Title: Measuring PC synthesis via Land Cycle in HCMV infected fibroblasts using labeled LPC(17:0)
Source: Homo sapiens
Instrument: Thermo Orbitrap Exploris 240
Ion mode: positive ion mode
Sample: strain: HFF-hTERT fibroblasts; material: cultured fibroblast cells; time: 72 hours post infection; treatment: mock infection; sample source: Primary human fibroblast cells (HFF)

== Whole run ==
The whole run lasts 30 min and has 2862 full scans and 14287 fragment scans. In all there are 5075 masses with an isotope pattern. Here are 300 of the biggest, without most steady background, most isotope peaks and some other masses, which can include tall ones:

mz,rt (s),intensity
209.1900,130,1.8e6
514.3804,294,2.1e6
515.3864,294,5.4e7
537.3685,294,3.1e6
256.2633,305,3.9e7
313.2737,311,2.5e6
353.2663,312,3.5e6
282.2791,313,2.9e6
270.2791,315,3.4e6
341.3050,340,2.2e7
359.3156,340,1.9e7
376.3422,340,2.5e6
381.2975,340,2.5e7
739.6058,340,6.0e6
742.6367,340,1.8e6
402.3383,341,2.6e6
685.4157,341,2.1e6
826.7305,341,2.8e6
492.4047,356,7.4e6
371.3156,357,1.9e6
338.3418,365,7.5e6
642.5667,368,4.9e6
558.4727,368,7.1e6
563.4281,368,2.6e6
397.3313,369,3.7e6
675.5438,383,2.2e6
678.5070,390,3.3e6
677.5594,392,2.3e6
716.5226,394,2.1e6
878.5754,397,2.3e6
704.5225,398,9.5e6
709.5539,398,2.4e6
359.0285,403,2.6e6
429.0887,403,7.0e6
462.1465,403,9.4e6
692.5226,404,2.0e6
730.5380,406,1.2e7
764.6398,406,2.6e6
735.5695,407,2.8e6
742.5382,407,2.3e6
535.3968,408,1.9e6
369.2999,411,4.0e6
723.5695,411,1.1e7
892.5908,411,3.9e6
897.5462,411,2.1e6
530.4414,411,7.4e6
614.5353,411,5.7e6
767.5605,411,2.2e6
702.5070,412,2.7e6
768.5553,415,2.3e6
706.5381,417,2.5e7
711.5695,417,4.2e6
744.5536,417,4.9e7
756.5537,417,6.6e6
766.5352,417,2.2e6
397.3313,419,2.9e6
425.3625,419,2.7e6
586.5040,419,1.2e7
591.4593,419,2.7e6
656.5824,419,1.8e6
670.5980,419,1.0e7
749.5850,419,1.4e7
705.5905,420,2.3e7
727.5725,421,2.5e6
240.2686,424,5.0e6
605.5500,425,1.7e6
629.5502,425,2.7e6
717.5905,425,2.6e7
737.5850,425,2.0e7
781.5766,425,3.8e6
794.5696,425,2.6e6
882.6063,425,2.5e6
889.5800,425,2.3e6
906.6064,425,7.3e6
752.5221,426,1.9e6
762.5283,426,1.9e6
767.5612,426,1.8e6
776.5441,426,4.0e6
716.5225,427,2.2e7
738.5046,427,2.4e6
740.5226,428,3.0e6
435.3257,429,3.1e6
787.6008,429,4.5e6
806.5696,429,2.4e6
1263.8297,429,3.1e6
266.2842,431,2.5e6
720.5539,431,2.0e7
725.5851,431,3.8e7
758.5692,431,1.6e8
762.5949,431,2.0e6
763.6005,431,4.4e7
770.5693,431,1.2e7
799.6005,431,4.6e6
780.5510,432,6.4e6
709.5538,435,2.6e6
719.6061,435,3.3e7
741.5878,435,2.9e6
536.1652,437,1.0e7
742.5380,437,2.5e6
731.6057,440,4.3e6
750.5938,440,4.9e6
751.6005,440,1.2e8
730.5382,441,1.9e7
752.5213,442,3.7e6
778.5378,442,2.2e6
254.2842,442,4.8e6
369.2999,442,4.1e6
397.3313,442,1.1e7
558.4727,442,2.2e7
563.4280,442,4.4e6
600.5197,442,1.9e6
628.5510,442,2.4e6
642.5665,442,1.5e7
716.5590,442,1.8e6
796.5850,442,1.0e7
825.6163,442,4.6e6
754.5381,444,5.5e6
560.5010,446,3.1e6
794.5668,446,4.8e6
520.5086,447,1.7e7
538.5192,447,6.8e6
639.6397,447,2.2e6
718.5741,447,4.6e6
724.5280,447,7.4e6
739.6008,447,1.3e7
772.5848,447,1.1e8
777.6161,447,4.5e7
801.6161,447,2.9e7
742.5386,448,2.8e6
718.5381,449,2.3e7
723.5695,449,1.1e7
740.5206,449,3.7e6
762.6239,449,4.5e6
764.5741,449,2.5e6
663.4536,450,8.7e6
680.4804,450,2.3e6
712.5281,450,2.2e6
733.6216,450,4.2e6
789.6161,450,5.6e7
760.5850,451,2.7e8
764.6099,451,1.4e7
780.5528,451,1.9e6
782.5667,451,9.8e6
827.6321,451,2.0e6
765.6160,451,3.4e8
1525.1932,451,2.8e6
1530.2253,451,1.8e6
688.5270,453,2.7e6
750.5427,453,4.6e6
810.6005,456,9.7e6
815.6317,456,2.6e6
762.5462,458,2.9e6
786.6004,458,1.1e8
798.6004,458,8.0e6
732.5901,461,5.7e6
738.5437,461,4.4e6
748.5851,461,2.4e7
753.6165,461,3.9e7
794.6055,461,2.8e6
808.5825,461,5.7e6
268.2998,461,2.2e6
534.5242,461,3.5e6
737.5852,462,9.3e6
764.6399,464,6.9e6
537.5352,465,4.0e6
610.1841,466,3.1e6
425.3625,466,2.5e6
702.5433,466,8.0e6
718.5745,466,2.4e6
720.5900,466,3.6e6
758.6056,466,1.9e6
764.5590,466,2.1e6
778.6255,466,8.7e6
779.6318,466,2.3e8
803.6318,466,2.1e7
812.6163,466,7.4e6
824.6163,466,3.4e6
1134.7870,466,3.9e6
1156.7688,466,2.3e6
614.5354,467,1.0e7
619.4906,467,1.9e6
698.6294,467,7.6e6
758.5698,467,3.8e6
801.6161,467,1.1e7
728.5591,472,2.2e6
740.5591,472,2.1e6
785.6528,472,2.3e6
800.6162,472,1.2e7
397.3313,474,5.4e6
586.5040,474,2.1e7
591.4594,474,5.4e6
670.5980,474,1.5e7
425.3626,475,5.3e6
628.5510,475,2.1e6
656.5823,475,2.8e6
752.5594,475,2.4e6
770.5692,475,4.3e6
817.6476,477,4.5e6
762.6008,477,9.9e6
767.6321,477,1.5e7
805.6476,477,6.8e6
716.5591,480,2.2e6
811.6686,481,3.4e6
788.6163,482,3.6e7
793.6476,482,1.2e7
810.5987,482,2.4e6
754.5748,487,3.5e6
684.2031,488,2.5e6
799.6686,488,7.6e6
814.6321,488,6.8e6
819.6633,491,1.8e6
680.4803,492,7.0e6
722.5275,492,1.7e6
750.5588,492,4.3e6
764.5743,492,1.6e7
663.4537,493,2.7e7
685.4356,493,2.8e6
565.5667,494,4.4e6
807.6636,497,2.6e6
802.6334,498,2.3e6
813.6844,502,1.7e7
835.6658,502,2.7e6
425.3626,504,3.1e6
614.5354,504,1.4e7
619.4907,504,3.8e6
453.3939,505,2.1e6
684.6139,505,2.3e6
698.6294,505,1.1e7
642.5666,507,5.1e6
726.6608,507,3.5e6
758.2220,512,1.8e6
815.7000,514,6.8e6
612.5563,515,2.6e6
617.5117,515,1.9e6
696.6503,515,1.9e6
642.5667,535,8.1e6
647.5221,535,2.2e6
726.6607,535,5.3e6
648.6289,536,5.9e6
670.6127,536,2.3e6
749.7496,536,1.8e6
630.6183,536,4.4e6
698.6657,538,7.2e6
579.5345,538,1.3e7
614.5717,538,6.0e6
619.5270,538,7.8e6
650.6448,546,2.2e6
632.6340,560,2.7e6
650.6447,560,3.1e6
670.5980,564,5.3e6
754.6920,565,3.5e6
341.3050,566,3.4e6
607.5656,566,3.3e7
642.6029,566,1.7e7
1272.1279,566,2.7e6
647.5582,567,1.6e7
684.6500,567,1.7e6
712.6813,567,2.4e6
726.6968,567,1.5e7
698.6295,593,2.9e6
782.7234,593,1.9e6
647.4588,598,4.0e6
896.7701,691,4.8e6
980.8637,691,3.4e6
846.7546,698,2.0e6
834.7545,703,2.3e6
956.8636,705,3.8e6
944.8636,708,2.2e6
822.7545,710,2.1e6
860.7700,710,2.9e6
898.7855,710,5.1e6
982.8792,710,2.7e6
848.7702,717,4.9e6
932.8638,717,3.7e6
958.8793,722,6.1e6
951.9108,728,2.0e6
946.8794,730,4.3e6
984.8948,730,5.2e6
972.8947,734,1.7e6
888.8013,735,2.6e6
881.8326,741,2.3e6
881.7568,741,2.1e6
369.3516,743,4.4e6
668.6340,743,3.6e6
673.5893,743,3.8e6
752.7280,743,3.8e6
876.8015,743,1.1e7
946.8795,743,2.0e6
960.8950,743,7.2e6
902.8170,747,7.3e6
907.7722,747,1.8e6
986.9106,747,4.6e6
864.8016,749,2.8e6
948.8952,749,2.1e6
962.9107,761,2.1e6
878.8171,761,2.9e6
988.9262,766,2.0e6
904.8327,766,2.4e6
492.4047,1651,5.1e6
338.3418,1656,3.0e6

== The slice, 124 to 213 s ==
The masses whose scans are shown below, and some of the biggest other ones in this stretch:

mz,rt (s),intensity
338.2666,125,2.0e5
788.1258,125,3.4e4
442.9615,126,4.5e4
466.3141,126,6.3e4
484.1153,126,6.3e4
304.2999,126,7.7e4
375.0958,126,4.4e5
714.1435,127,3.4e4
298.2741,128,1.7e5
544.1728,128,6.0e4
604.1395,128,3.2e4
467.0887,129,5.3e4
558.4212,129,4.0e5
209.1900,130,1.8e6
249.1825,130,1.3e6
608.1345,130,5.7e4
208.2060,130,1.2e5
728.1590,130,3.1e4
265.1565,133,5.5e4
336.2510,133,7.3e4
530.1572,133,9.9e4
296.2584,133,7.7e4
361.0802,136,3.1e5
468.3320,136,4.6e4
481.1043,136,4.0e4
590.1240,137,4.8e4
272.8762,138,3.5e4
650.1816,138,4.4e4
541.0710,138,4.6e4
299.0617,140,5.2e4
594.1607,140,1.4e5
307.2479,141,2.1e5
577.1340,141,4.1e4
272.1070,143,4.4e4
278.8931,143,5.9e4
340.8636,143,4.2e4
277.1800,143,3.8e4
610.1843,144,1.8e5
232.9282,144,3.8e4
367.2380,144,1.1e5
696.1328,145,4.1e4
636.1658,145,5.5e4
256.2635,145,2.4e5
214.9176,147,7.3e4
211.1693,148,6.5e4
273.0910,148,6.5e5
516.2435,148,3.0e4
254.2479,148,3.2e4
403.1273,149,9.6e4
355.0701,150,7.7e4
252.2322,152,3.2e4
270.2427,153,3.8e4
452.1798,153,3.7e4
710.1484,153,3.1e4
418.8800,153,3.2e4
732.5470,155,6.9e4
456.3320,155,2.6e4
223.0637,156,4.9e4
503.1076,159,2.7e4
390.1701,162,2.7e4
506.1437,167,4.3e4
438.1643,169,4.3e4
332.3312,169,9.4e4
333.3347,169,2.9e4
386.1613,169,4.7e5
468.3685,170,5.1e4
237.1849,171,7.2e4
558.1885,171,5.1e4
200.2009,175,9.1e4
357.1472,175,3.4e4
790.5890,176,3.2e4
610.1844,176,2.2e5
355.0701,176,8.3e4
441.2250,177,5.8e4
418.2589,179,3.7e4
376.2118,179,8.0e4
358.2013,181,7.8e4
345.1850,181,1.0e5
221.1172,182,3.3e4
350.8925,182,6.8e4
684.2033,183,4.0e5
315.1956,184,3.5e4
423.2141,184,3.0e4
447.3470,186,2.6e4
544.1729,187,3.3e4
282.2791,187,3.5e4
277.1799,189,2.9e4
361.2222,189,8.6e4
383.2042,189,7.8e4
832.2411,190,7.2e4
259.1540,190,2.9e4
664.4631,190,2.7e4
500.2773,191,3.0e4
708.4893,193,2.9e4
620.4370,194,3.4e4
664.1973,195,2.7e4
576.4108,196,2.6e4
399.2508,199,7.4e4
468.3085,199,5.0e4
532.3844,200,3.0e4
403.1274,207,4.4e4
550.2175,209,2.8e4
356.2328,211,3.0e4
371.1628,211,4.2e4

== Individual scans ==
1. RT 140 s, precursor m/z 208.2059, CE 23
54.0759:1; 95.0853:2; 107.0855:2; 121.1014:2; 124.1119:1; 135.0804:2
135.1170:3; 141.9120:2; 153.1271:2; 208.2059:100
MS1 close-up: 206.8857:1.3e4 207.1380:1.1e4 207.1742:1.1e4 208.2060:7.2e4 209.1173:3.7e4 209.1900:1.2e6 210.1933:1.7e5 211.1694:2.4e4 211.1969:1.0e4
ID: C14H26N+; most likely C14H25N as [M+H]+. No structure assigned.

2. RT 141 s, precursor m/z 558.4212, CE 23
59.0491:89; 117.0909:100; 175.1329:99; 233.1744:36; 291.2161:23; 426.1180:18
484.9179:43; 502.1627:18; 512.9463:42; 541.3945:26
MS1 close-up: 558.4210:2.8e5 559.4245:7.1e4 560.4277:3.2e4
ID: [M+NH4]+ of C27H56O10, probably PPG (9), CC(O)COC(C)COC(C)COC(C)COC(C)COC(C)COC(C)COC(C)COC(C)CO. Estimated probability 0.83. Class: Organooxygen compounds.
Annotated peaks:
- 541.3945 = C27H57O10+ (loss of NH3)
- 291.2161 = C15H31O5+
- 233.1744 = C12H25O4+
- 175.1329 = C9H19O3+
- 117.0909 = C6H13O2+
- 59.0491 = C3H7O+
Structure candidates for C27H56O10 [M+NH4]+, most likely first:
- PPG (9), CC(O)COC(C)COC(C)COC(C)COC(C)COC(C)COC(C)COC(C)COC(C)CO: 0.83
- none of these: 0.17

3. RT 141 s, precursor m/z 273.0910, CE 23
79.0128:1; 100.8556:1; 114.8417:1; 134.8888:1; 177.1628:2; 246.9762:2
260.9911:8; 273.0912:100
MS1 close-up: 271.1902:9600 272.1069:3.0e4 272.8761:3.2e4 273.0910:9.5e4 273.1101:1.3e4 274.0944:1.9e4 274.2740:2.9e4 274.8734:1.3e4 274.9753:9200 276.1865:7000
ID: Ion formula probably C19H13O2+. This scan alone may not settle the call.

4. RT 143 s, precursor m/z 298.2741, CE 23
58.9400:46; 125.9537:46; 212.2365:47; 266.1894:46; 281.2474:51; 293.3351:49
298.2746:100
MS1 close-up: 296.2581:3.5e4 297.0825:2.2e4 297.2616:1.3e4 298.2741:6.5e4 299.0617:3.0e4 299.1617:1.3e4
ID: C18H36NO2+; most likely C18H35NO2 as [M+H]+. No structure assigned.

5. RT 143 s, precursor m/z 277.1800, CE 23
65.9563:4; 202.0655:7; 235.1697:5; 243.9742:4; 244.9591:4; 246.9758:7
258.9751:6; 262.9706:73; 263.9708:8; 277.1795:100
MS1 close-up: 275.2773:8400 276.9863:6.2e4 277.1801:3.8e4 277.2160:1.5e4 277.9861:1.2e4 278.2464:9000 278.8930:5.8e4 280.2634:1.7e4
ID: Ion formula probably C17H25O3+. This scan alone may not settle the call. The spectrum may be mixed.

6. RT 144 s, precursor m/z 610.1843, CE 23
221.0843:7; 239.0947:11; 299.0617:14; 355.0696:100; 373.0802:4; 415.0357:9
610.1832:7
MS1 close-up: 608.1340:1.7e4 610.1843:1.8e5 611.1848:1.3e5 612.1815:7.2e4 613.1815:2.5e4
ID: Reads as siloxane background ion. Estimated probability 0.95.

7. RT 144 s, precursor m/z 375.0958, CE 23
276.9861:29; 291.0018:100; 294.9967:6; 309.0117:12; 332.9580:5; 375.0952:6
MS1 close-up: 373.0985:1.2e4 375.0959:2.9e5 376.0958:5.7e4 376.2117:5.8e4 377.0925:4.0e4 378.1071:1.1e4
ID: Formula candidates: C20H24BrO2+, score 0.13. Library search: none.

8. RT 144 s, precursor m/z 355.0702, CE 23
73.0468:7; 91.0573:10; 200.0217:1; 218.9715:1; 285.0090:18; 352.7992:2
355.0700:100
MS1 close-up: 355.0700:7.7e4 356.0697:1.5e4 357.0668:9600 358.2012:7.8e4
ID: Reads as siloxane background ion. Estimated probability 0.95.

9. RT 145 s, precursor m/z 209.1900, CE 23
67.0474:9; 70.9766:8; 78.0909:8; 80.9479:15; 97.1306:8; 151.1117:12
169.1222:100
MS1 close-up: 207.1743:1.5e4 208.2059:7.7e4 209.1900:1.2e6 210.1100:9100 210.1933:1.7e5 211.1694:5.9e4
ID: Ion formula probably C14H25O+. This scan alone may not settle the call. Some main peaks are unassigned, so the spectrum may be mixed.

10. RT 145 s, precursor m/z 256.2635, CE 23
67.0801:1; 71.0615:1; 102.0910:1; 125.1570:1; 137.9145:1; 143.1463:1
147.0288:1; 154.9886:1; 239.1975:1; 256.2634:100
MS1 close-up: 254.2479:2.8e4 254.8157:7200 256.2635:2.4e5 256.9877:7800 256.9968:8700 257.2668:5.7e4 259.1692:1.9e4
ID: Ion formula probably C16H34NO+. Another ion of the same compound would help confirm this.

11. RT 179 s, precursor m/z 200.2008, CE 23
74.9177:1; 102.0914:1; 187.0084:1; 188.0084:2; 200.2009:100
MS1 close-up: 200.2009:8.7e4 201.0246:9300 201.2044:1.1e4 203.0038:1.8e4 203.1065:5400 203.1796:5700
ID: Ion formula probably C12H26NO+.

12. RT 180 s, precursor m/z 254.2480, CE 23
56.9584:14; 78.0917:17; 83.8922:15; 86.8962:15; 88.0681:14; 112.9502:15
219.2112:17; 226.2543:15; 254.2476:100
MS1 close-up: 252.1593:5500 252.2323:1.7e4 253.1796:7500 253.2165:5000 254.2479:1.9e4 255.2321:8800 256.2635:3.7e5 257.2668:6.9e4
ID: Composition C16H32NO+; not identified further. This scan alone may not settle the call.

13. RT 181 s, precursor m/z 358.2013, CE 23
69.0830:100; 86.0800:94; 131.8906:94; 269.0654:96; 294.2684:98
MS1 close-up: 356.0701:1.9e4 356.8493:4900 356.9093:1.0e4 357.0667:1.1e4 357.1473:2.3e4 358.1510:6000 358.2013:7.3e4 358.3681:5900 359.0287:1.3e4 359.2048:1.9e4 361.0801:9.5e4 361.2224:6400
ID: Ion formula probably C21H28NO4+.

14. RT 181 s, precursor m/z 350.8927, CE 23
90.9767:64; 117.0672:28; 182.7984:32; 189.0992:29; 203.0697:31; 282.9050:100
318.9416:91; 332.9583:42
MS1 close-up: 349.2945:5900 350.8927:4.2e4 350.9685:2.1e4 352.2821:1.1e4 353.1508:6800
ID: Reads as inorganic or metal-containing ion. Estimated probability 0.80.

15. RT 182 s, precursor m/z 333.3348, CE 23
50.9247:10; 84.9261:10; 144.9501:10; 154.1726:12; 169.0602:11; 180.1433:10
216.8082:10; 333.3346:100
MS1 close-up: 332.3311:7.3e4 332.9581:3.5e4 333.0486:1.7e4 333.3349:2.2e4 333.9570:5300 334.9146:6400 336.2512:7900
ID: Ion formula probably C23H42N+. What was isolated is the M+1 isotope of that ion. The spectrum may be mixed.

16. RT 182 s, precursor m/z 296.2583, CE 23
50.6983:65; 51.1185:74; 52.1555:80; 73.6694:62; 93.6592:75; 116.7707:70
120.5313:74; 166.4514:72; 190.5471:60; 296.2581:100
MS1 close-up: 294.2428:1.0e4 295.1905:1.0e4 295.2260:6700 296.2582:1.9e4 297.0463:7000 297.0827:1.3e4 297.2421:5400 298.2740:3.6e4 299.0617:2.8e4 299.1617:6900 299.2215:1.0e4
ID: Composition C18H34NO2+; not identified further. This scan alone may not settle the call. Some main peaks are unassigned, so the spectrum may be mixed.

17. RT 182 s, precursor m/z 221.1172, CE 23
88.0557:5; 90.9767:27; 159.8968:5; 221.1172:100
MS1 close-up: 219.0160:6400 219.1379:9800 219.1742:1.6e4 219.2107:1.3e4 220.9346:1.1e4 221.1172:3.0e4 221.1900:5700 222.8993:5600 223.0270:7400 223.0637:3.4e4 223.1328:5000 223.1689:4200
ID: Ion formula probably C13H17O3+. This scan alone may not settle the call.

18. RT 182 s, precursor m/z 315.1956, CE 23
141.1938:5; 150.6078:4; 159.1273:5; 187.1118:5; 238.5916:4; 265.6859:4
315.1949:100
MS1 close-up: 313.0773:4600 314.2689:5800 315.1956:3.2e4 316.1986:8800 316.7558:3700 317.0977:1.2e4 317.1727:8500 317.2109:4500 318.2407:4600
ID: Composition C20H27O3+; not identified further. This scan alone may not settle the call.

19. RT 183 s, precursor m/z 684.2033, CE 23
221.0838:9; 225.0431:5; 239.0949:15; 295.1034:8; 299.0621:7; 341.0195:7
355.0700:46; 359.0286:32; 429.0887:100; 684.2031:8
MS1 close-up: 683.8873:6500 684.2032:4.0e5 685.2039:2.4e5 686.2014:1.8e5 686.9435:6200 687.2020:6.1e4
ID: Reads as siloxane background ion. Estimated probability 0.95.

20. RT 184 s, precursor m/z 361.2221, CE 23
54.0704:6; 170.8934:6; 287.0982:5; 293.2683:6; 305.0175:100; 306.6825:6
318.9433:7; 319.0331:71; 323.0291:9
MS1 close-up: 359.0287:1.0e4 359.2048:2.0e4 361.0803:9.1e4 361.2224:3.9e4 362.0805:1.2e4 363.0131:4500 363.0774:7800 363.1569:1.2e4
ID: Ion formula probably C18H33O7+. This scan alone may not settle the call. Some main peaks are unassigned, so the spectrum may be mixed. The spectrum may be mixed.

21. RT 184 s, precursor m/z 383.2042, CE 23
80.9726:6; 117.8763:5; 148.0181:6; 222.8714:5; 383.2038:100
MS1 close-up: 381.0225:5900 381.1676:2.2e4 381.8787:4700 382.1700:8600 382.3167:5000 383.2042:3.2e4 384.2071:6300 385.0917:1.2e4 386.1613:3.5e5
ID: Ion formula probably C18H32NaO7+. This scan alone may not settle the call.

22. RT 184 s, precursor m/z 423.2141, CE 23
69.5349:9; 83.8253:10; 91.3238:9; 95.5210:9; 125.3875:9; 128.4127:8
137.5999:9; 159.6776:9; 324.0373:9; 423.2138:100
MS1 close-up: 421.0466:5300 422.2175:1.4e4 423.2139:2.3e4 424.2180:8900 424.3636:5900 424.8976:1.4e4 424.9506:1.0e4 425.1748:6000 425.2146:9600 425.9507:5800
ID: Ion formula probably C24H32NaO5+. Another ion of the same compound would help confirm this.

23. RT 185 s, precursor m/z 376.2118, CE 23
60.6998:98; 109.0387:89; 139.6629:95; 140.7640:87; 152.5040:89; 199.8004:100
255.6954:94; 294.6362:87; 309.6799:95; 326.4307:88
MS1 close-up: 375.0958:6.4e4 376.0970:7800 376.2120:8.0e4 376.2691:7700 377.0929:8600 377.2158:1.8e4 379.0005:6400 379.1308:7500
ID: Ion formula probably C21H30NO5+. Some main peaks are unassigned, so the spectrum may be mixed.

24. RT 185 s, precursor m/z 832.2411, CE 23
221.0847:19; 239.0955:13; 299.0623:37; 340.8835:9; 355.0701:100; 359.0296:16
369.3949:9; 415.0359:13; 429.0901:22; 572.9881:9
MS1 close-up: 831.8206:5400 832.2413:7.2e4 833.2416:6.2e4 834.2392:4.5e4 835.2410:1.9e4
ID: Reads as siloxane background ion. Estimated probability 0.95.

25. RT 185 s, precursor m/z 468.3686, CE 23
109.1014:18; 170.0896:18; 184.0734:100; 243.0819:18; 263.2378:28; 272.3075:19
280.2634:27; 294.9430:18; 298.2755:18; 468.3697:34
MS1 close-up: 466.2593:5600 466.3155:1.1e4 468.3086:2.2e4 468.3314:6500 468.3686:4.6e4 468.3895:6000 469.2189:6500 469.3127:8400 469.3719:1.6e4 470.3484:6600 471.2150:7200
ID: Formula: undetermined. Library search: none.

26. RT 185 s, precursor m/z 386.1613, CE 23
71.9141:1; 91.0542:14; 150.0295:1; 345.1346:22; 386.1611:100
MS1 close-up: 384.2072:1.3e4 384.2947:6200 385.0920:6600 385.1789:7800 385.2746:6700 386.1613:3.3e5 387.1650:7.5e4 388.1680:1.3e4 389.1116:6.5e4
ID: Ion formula probably C22H20N5O2+. Estimated probability 0.76.
Annotated peaks:
- 386.1611 = C22H20N5O2+ (precursor)
- 345.1346 = C20H17N4O2+ (loss of C2H3N)
- 150.0295 = C6H4N3O2+
- 91.0542 = C7H7+

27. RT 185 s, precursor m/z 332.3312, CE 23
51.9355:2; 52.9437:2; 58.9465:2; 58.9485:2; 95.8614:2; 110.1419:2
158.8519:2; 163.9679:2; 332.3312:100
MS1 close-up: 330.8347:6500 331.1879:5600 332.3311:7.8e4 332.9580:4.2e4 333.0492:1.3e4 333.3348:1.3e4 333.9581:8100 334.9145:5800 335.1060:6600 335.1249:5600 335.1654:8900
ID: Composition C23H42N+; not identified further. This scan alone may not settle the call.

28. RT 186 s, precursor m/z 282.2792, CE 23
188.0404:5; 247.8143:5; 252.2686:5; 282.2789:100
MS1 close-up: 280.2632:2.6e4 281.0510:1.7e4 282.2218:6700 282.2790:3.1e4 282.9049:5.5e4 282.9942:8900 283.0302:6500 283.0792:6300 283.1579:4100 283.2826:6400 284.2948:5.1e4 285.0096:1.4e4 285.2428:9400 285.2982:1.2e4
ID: Ion formula probably C18H36NO+. The spectrum may be mixed.

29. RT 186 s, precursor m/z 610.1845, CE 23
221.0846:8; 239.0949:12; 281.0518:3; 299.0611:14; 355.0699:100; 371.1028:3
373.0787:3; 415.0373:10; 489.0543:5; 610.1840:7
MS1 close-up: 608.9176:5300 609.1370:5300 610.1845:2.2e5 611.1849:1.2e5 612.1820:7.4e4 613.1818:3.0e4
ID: Reads as siloxane background ion. Estimated probability 0.95.

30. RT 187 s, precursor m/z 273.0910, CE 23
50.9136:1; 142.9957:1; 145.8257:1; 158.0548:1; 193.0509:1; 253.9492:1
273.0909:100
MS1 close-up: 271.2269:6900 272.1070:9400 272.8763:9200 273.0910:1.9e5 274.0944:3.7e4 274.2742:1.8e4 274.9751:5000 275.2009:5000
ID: Ion formula probably C19H13O2+. This scan alone may not settle the call.

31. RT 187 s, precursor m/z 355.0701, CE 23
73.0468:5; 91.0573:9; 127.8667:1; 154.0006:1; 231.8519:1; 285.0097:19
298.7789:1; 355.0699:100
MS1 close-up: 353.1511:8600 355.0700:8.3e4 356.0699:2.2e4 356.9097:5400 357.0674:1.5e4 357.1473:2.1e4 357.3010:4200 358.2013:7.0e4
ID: Reads as siloxane background ion. Estimated probability 0.95.

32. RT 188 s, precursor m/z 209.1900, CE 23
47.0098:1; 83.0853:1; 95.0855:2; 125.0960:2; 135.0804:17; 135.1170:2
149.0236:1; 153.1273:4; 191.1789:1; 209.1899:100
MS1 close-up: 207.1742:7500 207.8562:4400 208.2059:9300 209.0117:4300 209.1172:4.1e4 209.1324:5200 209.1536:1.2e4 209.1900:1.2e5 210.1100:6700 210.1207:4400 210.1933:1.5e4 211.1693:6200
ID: Composition C14H25O+; not identified further.

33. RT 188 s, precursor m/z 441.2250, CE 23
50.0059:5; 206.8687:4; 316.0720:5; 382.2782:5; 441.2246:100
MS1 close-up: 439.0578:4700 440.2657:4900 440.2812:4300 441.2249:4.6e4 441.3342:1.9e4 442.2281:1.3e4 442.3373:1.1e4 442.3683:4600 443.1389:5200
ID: Ion formula probably C24H34NaO6+. This scan alone may not settle the call.

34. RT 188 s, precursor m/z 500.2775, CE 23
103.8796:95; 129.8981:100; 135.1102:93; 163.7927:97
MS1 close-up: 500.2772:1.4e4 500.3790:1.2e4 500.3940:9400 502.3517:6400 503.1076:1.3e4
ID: Ion formula probably C25H43NO7P+. This scan alone may not settle the call. The spectrum may be mixed.

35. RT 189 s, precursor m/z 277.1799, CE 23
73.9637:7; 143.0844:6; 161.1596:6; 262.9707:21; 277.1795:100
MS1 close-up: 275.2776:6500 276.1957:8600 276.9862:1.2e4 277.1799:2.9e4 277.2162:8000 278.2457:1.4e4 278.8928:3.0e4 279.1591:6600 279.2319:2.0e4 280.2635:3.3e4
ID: Ion formula probably C17H25O3+. This scan alone may not settle the call.

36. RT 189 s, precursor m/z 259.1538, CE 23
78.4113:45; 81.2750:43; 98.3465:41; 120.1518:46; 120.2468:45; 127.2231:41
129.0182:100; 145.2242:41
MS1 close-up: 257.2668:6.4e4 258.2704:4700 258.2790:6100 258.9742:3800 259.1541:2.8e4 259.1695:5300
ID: Composition C13H23O5+; not identified further. This scan alone may not settle the call. Some main peaks are unassigned, so the spectrum may be mixed.

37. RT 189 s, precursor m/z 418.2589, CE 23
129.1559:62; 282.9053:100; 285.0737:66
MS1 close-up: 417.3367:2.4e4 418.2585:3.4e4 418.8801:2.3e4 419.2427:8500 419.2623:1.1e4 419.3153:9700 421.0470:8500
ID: Ion formula probably C24H36NO5+. Some main peaks are unassigned, so the spectrum may be mixed.

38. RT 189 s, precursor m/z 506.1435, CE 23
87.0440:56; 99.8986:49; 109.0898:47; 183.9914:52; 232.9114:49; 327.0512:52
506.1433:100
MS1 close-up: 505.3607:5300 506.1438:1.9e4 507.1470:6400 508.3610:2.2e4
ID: C22H25ClN5O7+; most likely C22H24ClN5O7 as [M+H]+. No structure assigned. Estimated probability 0.74.
Annotated peaks:
- 506.1433 = C22H25ClN5O7+ (precursor)
- 183.9914 = C6H3ClN3O2+
- 87.0440 = C4H7O2+
Structure candidates for C22H24ClN5O7 [M+H]+, most likely first:
- CC(=O)Nc1cc(N(CCOC(C)=O)CCOC(C)=O)ccc1N=Nc1ccc([N+](=O)[O-])cc1Cl: 0.47
- none of these: 0.53

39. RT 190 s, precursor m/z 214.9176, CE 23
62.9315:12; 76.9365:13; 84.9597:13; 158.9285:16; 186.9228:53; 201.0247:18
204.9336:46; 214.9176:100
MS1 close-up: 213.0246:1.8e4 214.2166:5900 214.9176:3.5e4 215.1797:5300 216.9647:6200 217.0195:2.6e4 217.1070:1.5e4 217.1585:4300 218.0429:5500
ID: Reads as inorganic or metal-containing ion. Estimated probability 0.80.

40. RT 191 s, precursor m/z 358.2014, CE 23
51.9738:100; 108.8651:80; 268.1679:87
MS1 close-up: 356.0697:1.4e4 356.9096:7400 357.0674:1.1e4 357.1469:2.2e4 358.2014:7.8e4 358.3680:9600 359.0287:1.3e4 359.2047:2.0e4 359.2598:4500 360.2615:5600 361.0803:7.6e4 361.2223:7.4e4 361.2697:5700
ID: Ion formula probably C21H28NO4+.

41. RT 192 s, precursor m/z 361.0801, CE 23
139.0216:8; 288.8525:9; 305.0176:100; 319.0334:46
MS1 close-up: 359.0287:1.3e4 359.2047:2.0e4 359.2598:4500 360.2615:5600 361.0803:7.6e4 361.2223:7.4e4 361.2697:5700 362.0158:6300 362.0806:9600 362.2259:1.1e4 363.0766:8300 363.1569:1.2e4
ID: Reads as metal adduct ion. Estimated probability 0.75. The spectrum may be mixed.

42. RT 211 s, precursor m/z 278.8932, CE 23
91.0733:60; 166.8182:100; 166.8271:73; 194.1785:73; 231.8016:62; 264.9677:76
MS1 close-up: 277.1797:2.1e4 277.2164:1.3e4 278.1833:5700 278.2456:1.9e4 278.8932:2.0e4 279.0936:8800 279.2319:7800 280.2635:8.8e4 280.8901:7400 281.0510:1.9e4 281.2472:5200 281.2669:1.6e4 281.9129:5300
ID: Reads as inorganic or metal-containing ion. Estimated probability 0.65. The spectrum may be mixed.

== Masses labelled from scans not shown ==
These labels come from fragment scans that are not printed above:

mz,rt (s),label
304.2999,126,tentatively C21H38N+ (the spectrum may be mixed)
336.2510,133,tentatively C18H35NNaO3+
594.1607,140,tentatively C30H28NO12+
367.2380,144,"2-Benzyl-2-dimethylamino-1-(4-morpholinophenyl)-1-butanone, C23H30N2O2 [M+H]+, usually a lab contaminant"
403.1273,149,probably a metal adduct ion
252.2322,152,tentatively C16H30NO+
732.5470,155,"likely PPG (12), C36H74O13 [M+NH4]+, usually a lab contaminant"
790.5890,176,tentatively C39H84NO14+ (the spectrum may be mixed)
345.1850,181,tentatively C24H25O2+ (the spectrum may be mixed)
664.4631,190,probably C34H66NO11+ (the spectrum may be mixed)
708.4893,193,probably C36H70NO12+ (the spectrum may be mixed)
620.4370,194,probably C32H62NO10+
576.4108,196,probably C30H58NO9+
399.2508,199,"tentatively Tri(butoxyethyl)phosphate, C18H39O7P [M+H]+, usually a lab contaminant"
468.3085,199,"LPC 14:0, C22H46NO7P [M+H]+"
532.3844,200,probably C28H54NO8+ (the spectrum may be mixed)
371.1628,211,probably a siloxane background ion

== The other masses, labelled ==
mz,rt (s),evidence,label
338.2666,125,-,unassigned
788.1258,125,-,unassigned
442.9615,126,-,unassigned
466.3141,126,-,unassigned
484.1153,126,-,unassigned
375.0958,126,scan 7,unassigned
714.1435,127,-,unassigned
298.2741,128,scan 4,probably C18H35NO2 [M+H]+
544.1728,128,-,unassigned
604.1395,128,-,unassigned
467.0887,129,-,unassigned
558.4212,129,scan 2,"likely PPG (9), C27H56O10 [M+NH4]+, usually a lab contaminant"
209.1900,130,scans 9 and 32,tentatively C14H25O+ (the spectrum may be mixed)
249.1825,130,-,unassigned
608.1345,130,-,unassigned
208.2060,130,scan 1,probably C14H25N [M+H]+
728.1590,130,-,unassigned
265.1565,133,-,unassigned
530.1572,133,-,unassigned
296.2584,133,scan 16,probably C18H34NO2+ (the spectrum may be mixed)
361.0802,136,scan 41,probably a metal adduct ion
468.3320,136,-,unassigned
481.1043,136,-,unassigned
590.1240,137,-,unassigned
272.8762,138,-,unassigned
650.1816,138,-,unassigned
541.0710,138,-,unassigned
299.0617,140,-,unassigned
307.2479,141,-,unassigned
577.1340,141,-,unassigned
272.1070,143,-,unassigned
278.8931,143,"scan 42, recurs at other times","probably an inorganic or metal-containing ion (perhaps background, or a peak's tail)"
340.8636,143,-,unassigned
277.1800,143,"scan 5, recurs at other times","tentatively C17H25O3+ (the spectrum may be mixed) (perhaps background, or a peak's tail)"
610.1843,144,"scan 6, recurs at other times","probably a siloxane background ion (perhaps background, or a peak's tail)"
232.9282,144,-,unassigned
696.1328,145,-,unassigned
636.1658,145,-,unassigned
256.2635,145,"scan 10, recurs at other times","tentatively C16H34NO+ (perhaps background, or a peak's tail)"
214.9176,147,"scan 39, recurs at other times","probably an inorganic or metal-containing ion (perhaps background, or a peak's tail)"
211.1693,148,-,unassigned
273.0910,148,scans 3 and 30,tentatively C19H13O2+
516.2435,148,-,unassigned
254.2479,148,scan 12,probably C16H32NO+
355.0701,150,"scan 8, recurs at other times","probably a siloxane background ion (perhaps background, or a peak's tail)"
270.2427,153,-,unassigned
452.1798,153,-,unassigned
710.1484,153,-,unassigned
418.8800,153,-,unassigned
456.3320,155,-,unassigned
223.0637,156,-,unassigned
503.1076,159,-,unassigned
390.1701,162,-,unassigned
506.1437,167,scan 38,probably C22H24ClN5O7 [M+H]+
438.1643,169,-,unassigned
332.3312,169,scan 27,probably C23H42N+
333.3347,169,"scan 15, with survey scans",probably an isotope peak of 332.3312
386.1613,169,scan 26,tentatively C22H20N5O2+
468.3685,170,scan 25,unassigned
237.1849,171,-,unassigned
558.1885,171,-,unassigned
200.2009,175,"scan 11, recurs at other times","tentatively C12H26NO+ (perhaps background, or a peak's tail)"
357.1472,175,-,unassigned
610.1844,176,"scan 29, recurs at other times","probably a siloxane background ion (perhaps background, or a peak's tail)"
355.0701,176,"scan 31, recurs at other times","probably a siloxane background ion (perhaps background, or a peak's tail)"
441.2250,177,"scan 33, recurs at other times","tentatively C24H34NaO6+ (perhaps background, or a peak's tail)"
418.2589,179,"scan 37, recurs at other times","tentatively C24H36NO5+ (the spectrum may be mixed) (perhaps background, or a peak's tail)"
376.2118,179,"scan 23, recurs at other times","tentatively C21H30NO5+ (the spectrum may be mixed) (perhaps background, or a peak's tail)"
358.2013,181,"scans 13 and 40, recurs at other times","tentatively C21H28NO4+ (perhaps background, or a peak's tail)"
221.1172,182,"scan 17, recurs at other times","tentatively C13H17O3+ (perhaps background, or a peak's tail)"
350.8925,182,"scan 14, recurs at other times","probably an inorganic or metal-containing ion (perhaps background, or a peak's tail)"
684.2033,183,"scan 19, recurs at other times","probably a siloxane background ion (perhaps background, or a peak's tail)"
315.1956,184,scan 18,probably C20H27O3+
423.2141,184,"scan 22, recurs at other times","tentatively C24H32NaO5+ (perhaps background, or a peak's tail)"
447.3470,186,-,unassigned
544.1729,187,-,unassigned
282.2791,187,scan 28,tentatively C18H36NO+ (the spectrum may be mixed)
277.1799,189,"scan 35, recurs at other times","tentatively C17H25O3+ (perhaps background, or a peak's tail)"
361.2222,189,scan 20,tentatively C18H33O7+ (the spectrum may be mixed)
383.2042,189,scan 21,tentatively C18H32NaO7+
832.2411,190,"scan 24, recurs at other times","probably a siloxane background ion (perhaps background, or a peak's tail)"
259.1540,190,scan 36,probably C13H23O5+ (the spectrum may be mixed)
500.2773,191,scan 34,tentatively C25H43NO7P+ (the spectrum may be mixed)
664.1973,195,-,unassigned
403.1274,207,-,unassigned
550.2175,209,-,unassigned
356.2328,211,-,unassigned